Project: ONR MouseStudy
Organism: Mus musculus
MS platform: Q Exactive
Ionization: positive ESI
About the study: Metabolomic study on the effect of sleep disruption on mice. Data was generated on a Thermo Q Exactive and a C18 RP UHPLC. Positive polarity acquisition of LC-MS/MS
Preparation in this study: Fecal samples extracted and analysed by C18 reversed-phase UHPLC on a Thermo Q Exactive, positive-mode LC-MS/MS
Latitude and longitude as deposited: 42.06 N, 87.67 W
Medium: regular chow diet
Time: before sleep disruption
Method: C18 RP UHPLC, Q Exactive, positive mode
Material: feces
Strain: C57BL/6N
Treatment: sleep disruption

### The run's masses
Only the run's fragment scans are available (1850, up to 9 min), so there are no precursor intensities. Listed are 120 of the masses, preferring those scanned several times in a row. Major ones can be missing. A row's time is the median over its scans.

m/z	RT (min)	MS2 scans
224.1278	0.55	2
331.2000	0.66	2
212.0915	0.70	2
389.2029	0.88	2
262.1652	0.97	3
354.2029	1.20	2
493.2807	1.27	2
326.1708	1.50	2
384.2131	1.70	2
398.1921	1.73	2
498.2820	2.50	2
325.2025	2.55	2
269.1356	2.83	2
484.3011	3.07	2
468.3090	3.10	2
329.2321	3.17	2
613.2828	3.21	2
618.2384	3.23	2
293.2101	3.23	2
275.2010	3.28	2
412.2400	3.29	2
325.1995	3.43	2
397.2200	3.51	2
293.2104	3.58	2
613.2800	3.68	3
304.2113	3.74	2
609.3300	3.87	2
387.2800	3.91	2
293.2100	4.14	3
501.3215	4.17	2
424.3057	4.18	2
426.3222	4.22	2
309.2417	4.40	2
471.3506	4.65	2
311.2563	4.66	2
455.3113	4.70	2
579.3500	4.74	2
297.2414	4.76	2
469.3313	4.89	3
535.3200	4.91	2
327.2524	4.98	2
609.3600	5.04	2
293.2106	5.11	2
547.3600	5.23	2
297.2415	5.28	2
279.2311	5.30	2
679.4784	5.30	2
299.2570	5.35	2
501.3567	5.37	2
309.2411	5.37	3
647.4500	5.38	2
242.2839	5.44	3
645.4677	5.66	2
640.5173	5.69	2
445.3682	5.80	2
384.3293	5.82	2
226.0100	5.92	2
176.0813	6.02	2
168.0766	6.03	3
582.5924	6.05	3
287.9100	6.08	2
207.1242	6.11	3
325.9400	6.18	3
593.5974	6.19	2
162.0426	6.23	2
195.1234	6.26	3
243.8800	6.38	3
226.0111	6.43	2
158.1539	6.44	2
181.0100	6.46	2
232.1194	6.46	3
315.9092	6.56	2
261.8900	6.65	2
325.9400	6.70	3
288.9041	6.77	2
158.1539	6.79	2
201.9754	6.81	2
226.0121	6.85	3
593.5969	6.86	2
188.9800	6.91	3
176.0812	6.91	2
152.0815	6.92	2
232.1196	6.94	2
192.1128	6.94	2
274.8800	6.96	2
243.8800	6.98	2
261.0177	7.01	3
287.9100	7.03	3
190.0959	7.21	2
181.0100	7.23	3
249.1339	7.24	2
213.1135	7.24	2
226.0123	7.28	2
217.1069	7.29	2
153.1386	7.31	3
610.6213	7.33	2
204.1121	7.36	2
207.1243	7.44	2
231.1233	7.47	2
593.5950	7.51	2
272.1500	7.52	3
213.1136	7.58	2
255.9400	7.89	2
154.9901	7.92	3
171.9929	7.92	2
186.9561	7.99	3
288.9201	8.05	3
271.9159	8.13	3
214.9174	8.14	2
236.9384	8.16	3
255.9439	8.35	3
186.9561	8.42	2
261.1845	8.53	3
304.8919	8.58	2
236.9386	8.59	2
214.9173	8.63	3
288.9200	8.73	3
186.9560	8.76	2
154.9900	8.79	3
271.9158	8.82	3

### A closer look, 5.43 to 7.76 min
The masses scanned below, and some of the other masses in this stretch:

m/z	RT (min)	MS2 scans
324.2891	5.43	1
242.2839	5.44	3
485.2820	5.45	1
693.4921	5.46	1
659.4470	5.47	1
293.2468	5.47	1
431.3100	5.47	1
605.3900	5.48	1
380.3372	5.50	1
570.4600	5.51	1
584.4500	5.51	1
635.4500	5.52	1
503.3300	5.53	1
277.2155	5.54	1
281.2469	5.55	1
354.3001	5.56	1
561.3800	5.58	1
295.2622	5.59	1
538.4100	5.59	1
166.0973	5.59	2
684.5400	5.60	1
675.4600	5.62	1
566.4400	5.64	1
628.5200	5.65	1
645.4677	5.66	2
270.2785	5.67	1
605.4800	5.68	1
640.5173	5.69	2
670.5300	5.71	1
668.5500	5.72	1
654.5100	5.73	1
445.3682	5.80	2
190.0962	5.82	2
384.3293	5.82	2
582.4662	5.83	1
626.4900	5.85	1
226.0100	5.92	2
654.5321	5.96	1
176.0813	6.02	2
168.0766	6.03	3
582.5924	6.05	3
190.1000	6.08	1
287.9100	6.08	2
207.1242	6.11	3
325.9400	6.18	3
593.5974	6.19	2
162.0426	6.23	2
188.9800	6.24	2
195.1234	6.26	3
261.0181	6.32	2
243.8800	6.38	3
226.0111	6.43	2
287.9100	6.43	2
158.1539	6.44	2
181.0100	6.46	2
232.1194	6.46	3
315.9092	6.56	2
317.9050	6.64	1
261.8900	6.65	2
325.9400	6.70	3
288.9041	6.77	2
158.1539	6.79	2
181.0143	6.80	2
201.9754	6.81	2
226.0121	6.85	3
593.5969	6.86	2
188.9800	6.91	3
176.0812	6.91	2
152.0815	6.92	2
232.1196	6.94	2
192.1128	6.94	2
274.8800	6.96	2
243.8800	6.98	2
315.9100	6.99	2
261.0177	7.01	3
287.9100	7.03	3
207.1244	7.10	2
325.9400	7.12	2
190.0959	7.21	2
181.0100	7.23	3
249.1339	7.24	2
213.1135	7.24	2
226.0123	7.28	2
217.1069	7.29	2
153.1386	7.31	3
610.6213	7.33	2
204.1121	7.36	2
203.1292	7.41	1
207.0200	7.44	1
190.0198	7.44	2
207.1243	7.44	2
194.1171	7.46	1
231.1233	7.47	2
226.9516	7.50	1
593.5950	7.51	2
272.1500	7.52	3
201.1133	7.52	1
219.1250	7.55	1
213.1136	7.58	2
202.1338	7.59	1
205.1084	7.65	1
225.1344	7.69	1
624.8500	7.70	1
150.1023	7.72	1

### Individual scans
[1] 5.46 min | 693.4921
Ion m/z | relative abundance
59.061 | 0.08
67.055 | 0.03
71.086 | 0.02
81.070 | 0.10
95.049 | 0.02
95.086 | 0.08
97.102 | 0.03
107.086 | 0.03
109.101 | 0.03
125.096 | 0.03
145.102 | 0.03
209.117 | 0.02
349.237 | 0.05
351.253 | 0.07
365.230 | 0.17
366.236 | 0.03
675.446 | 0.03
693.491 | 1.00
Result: Fragments with one fitting formula: 145.102 C11H13+, 109.101 C8H13+, 107.086 C8H11+, 97.102 C7H13+, 95.086 C7H11+, 81.070 C6H9+, 71.086 C5H11+, 67.055 C5H7+, 59.061 C2H7N2+.

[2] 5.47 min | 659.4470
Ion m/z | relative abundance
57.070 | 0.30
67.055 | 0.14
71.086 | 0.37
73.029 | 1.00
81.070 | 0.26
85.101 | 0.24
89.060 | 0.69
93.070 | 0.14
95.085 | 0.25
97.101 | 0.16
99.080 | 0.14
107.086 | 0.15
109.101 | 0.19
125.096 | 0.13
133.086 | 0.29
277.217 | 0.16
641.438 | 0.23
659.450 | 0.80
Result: Tentative composition C37H64NaO8+. Another ion of the same compound would help confirm this.
Assigned peaks: 659.450: precursor; 641.438: C37H62NaO7+; 277.217: C18H29O2+; 125.096: C8H13O+; 109.101: C8H13+; 107.086: C8H11+; 99.080: C6H11O+; 97.101: C7H13+; 95.085: C7H11+; 93.070: C7H9+; 85.101: C6H13+; 81.070: C6H9+; 73.029: C3H5O2+; 71.086: C5H11+; 67.055: C5H7+; 57.070: C4H9+

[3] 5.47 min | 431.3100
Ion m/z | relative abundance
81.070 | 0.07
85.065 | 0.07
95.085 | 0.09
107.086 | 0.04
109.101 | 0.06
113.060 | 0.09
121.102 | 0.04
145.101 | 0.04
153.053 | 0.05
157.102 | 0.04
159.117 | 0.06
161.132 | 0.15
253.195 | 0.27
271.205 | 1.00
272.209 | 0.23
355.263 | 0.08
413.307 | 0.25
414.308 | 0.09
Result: Fragments with one fitting formula: 161.132 C12H17+, 159.117 C12H15+, 109.101 C8H13+, 95.085 C7H11+, 81.070 C6H9+.

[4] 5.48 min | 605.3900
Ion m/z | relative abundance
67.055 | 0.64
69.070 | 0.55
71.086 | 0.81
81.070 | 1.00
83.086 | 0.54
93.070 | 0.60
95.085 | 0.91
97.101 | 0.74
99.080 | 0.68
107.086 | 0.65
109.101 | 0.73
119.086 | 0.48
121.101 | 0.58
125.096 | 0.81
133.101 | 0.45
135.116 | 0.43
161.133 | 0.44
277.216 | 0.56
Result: Fragments with one fitting formula: 161.133 C12H17+, 135.116 C10H15+, 119.086 C9H11+, 109.101 C8H13+, 107.086 C8H11+, 97.101 C7H13+, 95.085 C7H11+, 93.070 C7H9+, 83.086 C6H11+, 81.070 C6H9+, 71.086 C5H11+, 69.070 C5H9+, 67.055 C5H7+. Tentative formulas, best first: C31H57O11+ 0.23.

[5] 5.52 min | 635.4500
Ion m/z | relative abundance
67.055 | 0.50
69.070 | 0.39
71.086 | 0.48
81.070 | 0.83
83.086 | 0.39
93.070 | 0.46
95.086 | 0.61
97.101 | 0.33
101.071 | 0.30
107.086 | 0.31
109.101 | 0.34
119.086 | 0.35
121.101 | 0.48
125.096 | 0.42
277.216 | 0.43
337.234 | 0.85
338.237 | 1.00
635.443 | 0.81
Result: Fragments with one fitting formula: 119.086 C9H11+, 109.101 C8H13+, 107.086 C8H11+, 101.071 C4H9N2O+, 97.101 C7H13+, 95.086 C7H11+, 93.070 C7H9+, 83.086 C6H11+, 81.070 C6H9+, 71.086 C5H11+, 69.070 C5H9+, 67.055 C5H7+.

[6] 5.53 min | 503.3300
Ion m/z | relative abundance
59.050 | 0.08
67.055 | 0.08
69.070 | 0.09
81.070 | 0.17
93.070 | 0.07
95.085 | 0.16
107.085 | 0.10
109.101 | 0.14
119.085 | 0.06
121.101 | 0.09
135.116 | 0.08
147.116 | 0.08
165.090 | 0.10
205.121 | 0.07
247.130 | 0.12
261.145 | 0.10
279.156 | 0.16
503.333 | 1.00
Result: Fragments with one fitting formula: 147.116 C11H15+, 135.116 C10H15+, 119.085 C9H11+, 109.101 C8H13+, 107.085 C8H11+, 95.085 C7H11+, 93.070 C7H9+, 81.070 C6H9+, 69.070 C5H9+, 67.055 C5H7+, 59.050 C3H7O+. Tentative formulas, best first: C25H47N2O8+ 0.30.

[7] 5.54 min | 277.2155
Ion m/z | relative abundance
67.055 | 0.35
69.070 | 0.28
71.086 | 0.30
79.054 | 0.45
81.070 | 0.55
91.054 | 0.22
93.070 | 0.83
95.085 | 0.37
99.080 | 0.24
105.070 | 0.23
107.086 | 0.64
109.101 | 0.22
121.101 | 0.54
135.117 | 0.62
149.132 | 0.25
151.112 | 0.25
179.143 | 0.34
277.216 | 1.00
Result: Ion formula C18H29O2+; adduct and structure open. Possibly formed in the source.
Assigned peaks: 277.216: precursor; 179.143: C12H19O+; 151.112: C10H15O+; 149.132: C11H17+; 135.117: C10H15+; 109.101: C8H13+; 107.086: C8H11+; 105.070: C8H9+; 99.080: C6H11O+; 95.085: C7H11+; 93.070: C7H9+; 91.054: C7H7+; 81.070: C6H9+; 79.054: C6H7+; 71.086: C5H11+; 69.070: C5H9+; 67.055: C5H7+

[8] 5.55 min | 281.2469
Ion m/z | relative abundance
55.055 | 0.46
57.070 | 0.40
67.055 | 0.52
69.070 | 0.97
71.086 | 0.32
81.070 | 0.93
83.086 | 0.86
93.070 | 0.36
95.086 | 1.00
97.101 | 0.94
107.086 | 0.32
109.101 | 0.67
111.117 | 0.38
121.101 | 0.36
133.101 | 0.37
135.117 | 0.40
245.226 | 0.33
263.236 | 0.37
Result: Ion formula C18H33O2+; adduct and structure open.
Assigned peaks: 263.236: C18H31O+; 245.226: C18H29+; 135.117: C10H15+; 111.117: C8H15+; 109.101: C8H13+; 107.086: C8H11+; 97.101: C7H13+; 95.086: C7H11+; 93.070: C7H9+; 83.086: C6H11+; 81.070: C6H9+; 71.086: C5H11+; 69.070: C5H9+; 67.055: C5H7+; 57.070: C4H9+; 55.055: C4H7+

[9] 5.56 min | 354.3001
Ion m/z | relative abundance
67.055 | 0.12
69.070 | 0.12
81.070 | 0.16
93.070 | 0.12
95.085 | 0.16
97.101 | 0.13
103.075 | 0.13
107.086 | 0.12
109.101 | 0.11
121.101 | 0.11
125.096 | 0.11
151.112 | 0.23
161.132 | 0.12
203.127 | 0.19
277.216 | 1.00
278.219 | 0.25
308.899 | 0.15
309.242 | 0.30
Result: Tentatively the lipid FA 21:3;O (C21H36O3, [M+NH4]+).
Assigned peaks: 309.242: C19H33O3+; 277.216: C18H29O2+; 161.132: C12H17+; 151.112: C10H15O+; 125.096: C8H13O+; 109.101: C8H13+; 107.086: C8H11+; 103.075: C5H11O2+; 97.101: C7H13+; 95.085: C7H11+; 93.070: C7H9+; 81.070: C6H9+; 69.070: C5H9+; 67.055: C5H7+

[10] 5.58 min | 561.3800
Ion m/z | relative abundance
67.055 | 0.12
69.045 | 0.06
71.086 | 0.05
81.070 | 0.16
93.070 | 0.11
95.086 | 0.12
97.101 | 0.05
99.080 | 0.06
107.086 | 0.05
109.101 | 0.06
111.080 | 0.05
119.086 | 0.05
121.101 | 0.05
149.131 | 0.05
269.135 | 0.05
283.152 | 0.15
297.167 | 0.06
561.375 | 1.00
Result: Fragments with one fitting formula: 119.086 C9H11+, 109.101 C8H13+, 107.086 C8H11+, 97.101 C7H13+, 95.086 C7H11+, 93.070 C7H9+, 81.070 C6H9+, 71.086 C5H11+, 69.045 C3H5N2+, 67.055 C5H7+.

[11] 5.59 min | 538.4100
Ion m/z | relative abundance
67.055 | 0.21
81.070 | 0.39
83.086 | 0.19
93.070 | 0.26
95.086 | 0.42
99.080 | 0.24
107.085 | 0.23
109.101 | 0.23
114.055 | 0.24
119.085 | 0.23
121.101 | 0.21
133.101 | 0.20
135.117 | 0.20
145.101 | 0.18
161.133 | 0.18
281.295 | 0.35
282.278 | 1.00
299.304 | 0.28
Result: Tentative composition C31H56NO6+.
Assigned peaks: 282.278: C18H36NO+; 161.133: C12H17+; 145.101: C11H13+; 135.117: C10H15+; 119.085: C9H11+; 109.101: C8H13+; 107.085: C8H11+; 99.080: C6H11O+; 95.086: C7H11+; 93.070: C7H9+; 83.086: C6H11+; 81.070: C6H9+; 67.055: C5H7+

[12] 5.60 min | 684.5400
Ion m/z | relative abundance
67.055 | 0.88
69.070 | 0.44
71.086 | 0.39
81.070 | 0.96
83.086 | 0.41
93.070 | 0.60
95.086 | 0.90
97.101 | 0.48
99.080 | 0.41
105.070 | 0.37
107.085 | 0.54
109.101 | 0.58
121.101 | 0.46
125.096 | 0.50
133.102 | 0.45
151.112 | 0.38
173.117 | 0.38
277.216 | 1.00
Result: Tentative composition C39H74NO8+.
Assigned peaks: 277.216: C18H29O2+; 173.117: C9H17O3+; 151.112: C10H15O+; 125.096: C8H13O+; 109.101: C8H13+; 107.085: C8H11+; 105.070: C8H9+; 99.080: C6H11O+; 97.101: C7H13+; 95.086: C7H11+; 93.070: C7H9+; 83.086: C6H11+; 81.070: C6H9+; 71.086: C5H11+; 69.070: C5H9+; 67.055: C5H7+

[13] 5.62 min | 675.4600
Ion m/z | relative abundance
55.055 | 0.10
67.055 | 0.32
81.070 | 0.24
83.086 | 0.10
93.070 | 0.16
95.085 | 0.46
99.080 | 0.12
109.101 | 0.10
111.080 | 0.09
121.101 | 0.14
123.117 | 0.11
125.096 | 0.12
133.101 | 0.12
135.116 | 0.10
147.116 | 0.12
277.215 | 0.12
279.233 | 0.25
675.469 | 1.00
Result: Fragments with one fitting formula: 123.117 C9H15+, 109.101 C8H13+, 95.085 C7H11+, 93.070 C7H9+, 83.086 C6H11+, 81.070 C6H9+, 67.055 C5H7+, 55.055 C4H7+. Tentative formulas, best first: C43H63O6+ 0.17.

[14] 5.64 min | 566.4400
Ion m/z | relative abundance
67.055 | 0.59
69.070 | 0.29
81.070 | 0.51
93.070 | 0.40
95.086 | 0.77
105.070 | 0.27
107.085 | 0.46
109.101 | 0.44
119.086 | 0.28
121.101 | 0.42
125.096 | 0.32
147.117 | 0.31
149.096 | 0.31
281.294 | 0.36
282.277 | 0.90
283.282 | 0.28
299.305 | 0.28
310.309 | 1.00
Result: Fragments with one fitting formula: 147.117 C11H15+, 119.086 C9H11+, 109.101 C8H13+, 107.085 C8H11+, 105.070 C8H9+, 95.086 C7H11+, 93.070 C7H9+, 81.070 C6H9+, 69.070 C5H9+, 67.055 C5H7+. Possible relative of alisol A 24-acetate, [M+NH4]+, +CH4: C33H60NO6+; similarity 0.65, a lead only.

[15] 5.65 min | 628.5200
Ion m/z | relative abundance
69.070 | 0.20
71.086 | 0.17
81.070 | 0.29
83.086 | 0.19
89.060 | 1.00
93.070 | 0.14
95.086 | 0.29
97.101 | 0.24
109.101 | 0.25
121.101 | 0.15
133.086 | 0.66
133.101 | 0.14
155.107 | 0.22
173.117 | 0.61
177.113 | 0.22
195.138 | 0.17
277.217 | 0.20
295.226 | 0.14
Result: Fragments with one fitting formula: 109.101 C8H13+, 97.101 C7H13+, 95.086 C7H11+, 93.070 C7H9+, 89.060 C4H9O2+, 83.086 C6H11+, 81.070 C6H9+, 71.086 C5H11+, 69.070 C5H9+.

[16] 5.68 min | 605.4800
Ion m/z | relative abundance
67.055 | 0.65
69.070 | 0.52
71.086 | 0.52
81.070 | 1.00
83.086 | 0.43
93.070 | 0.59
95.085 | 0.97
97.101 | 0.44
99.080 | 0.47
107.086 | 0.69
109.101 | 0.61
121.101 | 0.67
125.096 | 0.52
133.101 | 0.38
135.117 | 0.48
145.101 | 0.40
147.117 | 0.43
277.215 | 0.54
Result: Tentative composition C37H65O6+.
Assigned peaks: 277.215: C18H29O2+; 147.117: C11H15+; 145.101: C11H13+; 135.117: C10H15+; 125.096: C8H13O+; 109.101: C8H13+; 107.086: C8H11+; 99.080: C6H11O+; 97.101: C7H13+; 95.085: C7H11+; 93.070: C7H9+; 83.086: C6H11+; 81.070: C6H9+; 71.086: C5H11+; 69.070: C5H9+; 67.055: C5H7+

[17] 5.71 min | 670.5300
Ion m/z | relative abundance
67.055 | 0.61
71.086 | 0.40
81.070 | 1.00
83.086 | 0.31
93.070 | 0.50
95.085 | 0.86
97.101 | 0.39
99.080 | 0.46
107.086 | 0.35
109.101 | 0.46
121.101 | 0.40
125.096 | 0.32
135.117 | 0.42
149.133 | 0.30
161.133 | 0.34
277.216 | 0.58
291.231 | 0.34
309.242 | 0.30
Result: C38H72NO8+; most likely C38H68O8 as [M+NH4]+. No structure assigned.
Assigned peaks: 309.242: C19H33O3+; 291.231: C19H31O2+; 277.216: C18H29O2+; 161.133: C12H17+; 149.133: C11H17+; 135.117: C10H15+; 125.096: C8H13O+; 109.101: C8H13+; 107.086: C8H11+; 99.080: C6H11O+; 97.101: C7H13+; 95.085: C7H11+; 93.070: C7H9+; 83.086: C6H11+; 81.070: C6H9+; 71.086: C5H11+; 67.055: C5H7+

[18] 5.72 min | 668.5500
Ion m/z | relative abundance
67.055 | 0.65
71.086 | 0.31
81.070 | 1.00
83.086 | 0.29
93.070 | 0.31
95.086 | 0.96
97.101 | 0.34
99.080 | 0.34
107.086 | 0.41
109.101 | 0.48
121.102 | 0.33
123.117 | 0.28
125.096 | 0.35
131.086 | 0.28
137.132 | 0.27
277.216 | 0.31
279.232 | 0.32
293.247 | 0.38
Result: C39H74NO7+; most likely C39H70O7 as [M+NH4]+. No structure assigned.
Assigned peaks: 293.247: C19H33O2+; 279.232: C18H31O2+; 277.216: C18H29O2+; 137.132: C10H17+; 131.086: C10H11+; 125.096: C8H13O+; 123.117: C9H15+; 109.101: C8H13+; 107.086: C8H11+; 99.080: C6H11O+; 97.101: C7H13+; 95.086: C7H11+; 93.070: C7H9+; 83.086: C6H11+; 81.070: C6H9+; 71.086: C5H11+; 67.055: C5H7+

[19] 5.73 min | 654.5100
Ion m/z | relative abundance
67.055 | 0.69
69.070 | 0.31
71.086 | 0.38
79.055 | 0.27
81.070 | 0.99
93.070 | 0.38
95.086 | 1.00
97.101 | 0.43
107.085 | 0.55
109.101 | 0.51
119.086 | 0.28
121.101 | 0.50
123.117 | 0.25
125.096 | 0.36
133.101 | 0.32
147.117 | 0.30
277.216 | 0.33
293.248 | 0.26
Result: Fragments with one fitting formula: 147.117 C11H15+, 123.117 C9H15+, 119.086 C9H11+, 109.101 C8H13+, 107.085 C8H11+, 97.101 C7H13+, 95.086 C7H11+, 93.070 C7H9+, 81.070 C6H9+, 79.055 C6H7+, 71.086 C5H11+, 69.070 C5H9+, 67.055 C5H7+. Tentative formulas, best first: C41H68NO5+ 0.36.

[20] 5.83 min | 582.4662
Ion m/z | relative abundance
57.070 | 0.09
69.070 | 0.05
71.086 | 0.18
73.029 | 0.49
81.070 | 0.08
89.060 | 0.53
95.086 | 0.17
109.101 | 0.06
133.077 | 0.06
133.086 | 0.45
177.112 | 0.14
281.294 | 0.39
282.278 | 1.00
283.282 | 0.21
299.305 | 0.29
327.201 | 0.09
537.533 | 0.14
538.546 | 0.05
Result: Fragments with one fitting formula: 109.101 C8H13+, 95.086 C7H11+, 89.060 C4H9O2+, 81.070 C6H9+, 73.029 C3H5O2+, 71.086 C5H11+, 69.070 C5H9+, 57.070 C4H9+.

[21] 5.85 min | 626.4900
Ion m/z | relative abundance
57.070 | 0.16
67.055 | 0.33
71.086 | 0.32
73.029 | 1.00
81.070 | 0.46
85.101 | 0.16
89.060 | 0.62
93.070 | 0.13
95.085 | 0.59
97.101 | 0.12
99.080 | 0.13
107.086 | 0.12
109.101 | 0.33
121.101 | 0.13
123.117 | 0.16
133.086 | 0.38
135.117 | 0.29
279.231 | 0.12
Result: Fragments with one fitting formula: 135.117 C10H15+, 123.117 C9H15+, 109.101 C8H13+, 107.086 C8H11+, 97.101 C7H13+, 95.085 C7H11+, 93.070 C7H9+, 89.060 C4H9O2+, 85.101 C6H13+, 81.070 C6H9+, 73.029 C3H5O2+, 71.086 C5H11+, 67.055 C5H7+, 57.070 C4H9+.

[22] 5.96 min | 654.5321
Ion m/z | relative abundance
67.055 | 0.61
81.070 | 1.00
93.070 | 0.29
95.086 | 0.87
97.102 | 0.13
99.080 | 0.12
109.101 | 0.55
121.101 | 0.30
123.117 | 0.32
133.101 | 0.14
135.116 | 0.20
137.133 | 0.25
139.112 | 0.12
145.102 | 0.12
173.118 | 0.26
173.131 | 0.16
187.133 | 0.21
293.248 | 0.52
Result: C38H72NO7+; most likely C38H68O7 as [M+NH4]+. No structure assigned.
Assigned peaks: 293.248: C19H33O2+; 187.133: C10H19O3+; 173.131: C13H17+; 173.118: C9H17O3+; 145.102: C11H13+; 139.112: C9H15O+; 137.133: C10H17+; 135.116: C10H15+; 123.117: C9H15+; 109.101: C8H13+; 99.080: C6H11O+; 97.102: C7H13+; 95.086: C7H11+; 93.070: C7H9+; 81.070: C6H9+; 67.055: C5H7+

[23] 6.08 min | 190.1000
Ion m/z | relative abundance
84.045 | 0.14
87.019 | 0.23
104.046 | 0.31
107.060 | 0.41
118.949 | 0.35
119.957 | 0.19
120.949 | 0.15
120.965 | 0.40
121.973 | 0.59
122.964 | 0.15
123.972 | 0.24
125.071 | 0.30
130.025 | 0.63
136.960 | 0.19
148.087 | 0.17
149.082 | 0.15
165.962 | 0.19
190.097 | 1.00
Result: Fragments with one fitting formula: 84.045 C4H6NO+.

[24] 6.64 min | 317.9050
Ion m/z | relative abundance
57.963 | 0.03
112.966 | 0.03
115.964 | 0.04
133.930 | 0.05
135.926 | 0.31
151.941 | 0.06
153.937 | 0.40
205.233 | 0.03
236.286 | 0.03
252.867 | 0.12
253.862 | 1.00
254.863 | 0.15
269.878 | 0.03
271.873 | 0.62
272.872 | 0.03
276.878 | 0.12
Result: Likely inorganic or metal-containing ion.

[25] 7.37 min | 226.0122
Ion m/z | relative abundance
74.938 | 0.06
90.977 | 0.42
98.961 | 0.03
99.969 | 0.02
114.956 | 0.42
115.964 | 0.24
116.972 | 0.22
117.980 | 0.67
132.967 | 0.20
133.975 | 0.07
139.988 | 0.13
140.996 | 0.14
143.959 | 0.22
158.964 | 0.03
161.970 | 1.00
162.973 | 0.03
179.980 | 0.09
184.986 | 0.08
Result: Likely inorganic or metal-containing ion.

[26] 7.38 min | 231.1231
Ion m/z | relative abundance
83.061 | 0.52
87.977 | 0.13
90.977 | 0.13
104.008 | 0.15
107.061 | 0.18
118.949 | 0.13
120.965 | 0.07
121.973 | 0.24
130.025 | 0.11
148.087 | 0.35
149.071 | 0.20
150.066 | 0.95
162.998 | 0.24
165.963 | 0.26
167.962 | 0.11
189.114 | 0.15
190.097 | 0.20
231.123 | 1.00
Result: Tentative composition C12H15N4O+. This spectrum alone may not be enough to confirm it.
Assigned peaks: 231.123: precursor; 190.097: C10H12N3O+; 189.114: C10H13N4+; 150.066: C7H8N3O+; 149.071: C8H9N2O+; 148.087: C8H10N3+; 107.061: C6H7N2+; 83.061: C4H7N2+

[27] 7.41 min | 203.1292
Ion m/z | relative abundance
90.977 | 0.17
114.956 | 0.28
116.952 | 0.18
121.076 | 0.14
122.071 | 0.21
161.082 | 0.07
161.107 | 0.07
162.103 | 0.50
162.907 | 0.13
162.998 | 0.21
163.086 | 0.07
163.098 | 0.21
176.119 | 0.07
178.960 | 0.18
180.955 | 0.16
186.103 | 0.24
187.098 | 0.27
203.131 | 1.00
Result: Neutral losses: NH3 to 186.103, HCN to 176.119, C3H6 to 161.082.

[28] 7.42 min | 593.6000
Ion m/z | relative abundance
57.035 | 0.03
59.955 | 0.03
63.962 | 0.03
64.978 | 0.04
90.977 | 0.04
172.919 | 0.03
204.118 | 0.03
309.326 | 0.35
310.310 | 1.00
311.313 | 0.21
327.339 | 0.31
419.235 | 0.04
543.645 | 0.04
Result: Likely CCCCCCCCCCCCCCCCCC(=O)NCCNC(=O)CCCCCCCCCCCCCCCCC or a close isomer (C38H76N2O2, [M+H]+).
Assigned peaks: 327.339: C20H43N2O+; 310.310: C20H40NO+; 309.326: C20H41N2+

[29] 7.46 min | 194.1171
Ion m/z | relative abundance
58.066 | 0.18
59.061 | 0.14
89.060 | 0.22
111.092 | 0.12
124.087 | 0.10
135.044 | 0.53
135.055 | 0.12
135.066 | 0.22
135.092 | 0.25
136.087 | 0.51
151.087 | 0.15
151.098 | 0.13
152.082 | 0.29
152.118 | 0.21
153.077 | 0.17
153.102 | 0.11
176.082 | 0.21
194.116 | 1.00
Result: Neutral losses: C3H9N to 135.044. Fragments with one fitting formula: 89.060 C4H9O2+, 59.061 C2H7N2+, 58.066 C3H8N+.

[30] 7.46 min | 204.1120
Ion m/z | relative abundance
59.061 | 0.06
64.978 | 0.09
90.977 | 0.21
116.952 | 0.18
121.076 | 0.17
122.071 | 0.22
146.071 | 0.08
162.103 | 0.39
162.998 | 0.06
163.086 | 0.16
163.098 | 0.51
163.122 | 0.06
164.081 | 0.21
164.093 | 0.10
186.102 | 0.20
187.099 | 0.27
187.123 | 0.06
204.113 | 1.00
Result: Tentative composition C11H14N3O+.
Assigned peaks: 204.113: precursor; 186.102: C11H12N3+; 164.081: C8H10N3O+; 163.086: C9H11N2O+; 162.103: C9H12N3+; 146.071: C8H8N3+; 122.071: C6H8N3+; 121.076: C7H9N2+; 59.061: C2H7N2+

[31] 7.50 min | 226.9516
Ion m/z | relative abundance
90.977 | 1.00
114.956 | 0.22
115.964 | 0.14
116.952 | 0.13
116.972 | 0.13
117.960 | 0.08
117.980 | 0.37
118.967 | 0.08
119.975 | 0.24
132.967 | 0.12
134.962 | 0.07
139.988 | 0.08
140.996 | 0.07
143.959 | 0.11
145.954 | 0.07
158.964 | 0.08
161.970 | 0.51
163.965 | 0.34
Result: Likely salt cluster ion.

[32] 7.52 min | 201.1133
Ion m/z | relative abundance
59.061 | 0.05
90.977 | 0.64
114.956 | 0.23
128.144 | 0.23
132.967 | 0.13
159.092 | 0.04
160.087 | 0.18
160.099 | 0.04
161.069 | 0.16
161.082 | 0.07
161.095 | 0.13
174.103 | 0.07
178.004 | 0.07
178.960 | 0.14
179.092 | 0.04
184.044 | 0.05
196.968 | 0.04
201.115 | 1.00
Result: Tentative composition C11H13N4+. This spectrum alone may not be enough to confirm it.

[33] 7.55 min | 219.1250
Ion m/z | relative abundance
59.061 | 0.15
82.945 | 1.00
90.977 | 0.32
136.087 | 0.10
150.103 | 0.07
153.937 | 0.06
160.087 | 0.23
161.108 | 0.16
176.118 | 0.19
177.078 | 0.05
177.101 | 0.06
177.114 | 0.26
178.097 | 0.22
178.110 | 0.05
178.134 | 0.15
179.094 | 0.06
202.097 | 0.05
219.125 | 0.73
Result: Tentative composition C11H15N4O+. This spectrum alone may not be enough to confirm it.

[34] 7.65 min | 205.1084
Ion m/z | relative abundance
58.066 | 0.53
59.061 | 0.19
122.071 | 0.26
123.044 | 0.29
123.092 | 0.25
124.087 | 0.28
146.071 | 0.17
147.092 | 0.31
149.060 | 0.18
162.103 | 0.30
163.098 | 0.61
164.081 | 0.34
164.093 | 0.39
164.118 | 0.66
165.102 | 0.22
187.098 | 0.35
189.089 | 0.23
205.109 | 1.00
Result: Neutral losses: H2O to 187.098, C2H2O to 163.098, HNCO to 162.103. Fragments with one fitting formula: 123.092 C7H11N2+, 59.061 C2H7N2+, 58.066 C3H8N+.

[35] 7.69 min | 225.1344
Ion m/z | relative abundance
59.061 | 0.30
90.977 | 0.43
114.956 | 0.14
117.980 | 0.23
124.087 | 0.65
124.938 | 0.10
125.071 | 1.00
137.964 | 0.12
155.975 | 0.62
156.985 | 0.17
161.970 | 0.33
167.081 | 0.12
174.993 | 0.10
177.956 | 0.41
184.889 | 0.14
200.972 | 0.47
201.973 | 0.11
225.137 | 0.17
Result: Tentative composition C10H17N4O2+. Another ion of the same compound would help confirm this. Some main peaks are unassigned, so the spectrum may be mixed.

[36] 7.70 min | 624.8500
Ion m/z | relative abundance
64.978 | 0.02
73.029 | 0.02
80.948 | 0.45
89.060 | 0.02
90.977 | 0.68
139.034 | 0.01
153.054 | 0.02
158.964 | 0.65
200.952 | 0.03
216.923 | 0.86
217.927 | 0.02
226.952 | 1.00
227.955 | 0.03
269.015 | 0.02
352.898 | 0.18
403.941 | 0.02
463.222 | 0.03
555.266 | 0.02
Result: Likely inorganic or metal-containing ion.

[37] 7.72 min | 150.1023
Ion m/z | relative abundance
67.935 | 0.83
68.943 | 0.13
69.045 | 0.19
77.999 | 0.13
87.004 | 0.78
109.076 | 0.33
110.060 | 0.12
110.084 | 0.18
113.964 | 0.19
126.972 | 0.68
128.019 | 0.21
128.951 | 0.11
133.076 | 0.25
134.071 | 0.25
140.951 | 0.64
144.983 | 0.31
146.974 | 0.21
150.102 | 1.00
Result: Ion formula C8H12N3+; adduct and structure open. This scan alone may not settle the call. Some main peaks are unassigned, so the spectrum may be mixed.

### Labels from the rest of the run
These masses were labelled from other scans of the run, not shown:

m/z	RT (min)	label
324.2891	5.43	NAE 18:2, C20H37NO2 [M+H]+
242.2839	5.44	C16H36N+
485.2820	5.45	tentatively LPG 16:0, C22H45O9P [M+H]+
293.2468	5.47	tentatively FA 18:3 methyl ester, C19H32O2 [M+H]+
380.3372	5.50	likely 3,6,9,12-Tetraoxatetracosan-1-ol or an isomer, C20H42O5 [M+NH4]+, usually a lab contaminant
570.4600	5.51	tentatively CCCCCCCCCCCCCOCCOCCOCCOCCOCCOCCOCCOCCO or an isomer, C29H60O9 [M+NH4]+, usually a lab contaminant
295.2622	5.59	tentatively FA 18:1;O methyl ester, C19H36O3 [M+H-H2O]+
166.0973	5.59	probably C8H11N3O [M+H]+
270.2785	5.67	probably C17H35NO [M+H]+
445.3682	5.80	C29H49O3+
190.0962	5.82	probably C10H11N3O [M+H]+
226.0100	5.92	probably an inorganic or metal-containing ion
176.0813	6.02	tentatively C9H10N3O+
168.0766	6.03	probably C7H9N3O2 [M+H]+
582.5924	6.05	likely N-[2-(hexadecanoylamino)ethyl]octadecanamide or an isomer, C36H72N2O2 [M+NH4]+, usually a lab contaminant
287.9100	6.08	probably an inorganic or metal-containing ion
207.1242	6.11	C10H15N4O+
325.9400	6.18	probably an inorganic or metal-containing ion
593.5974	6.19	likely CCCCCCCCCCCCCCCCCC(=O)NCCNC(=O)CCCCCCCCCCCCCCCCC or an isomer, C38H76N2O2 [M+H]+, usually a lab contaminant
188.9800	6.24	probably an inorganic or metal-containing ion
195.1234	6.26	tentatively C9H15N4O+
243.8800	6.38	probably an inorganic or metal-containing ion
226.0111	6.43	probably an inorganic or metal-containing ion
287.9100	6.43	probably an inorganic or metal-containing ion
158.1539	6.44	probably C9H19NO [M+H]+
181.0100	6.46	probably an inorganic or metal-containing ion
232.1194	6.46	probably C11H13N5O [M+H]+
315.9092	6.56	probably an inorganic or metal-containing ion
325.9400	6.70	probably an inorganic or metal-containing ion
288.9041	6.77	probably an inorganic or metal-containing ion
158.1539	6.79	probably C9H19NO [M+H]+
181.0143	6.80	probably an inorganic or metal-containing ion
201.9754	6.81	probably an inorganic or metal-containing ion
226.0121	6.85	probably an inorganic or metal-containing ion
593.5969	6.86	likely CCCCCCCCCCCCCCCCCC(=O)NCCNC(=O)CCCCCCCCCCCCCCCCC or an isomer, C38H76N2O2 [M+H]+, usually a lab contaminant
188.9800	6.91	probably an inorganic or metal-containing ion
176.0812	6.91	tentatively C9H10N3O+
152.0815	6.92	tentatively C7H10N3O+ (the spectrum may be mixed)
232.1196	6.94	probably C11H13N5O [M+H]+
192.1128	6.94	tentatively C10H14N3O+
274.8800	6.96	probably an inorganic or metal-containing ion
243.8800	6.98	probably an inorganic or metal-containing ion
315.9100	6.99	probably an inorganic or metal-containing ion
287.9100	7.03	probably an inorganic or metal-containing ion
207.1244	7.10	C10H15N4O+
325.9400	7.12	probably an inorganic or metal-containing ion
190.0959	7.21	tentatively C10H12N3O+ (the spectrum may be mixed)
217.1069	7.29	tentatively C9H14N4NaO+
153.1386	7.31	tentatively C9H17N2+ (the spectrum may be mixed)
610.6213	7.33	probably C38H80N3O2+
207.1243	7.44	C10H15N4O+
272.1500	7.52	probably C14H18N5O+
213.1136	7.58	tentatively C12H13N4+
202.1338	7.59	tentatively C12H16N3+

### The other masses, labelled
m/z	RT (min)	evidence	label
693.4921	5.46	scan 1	no label
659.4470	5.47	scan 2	tentatively C37H64NaO8+
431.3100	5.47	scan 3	no label
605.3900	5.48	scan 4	no label
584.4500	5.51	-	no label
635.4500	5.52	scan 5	no label
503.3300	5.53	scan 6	no label
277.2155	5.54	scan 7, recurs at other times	C18H29O2+ (perhaps background, or a peak's tail)
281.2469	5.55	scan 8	C18H33O2+
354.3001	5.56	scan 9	tentatively FA 21:3;O, C21H36O3 [M+NH4]+
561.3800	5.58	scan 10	no label
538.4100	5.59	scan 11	tentatively C31H56NO6+
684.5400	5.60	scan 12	tentatively C39H74NO8+
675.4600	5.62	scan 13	no label
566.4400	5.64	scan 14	no label
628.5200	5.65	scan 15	no label
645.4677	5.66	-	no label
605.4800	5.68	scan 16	tentatively C37H65O6+
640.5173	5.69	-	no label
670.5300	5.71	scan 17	probably C38H68O8 [M+NH4]+
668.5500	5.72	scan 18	probably C39H70O7 [M+NH4]+
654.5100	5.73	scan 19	no label
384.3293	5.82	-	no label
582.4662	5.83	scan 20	no label
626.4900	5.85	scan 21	no label
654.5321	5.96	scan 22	probably C38H68O7 [M+NH4]+
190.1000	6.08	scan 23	no label
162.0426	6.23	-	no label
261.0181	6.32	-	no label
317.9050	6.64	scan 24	probably an inorganic or metal-containing ion
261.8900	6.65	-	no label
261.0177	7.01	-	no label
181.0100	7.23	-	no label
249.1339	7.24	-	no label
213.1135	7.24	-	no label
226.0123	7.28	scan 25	probably an inorganic or metal-containing ion
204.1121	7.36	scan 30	tentatively C11H14N3O+
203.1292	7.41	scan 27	no label
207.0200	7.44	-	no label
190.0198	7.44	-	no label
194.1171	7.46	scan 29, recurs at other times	no label (perhaps background, or a peak's tail)
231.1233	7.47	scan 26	tentatively C12H15N4O+
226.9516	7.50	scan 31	probably a salt cluster ion
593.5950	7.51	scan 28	likely CCCCCCCCCCCCCCCCCC(=O)NCCNC(=O)CCCCCCCCCCCCCCCCC or an isomer, C38H76N2O2 [M+H]+, usually a lab contaminant
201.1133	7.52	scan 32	tentatively C11H13N4+
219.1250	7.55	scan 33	tentatively C11H15N4O+
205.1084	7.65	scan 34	no label
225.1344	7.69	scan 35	tentatively C10H17N4O2+ (the spectrum may be mixed)
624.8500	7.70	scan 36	probably an inorganic or metal-containing ion
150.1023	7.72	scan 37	probably C8H12N3+ (the spectrum may be mixed)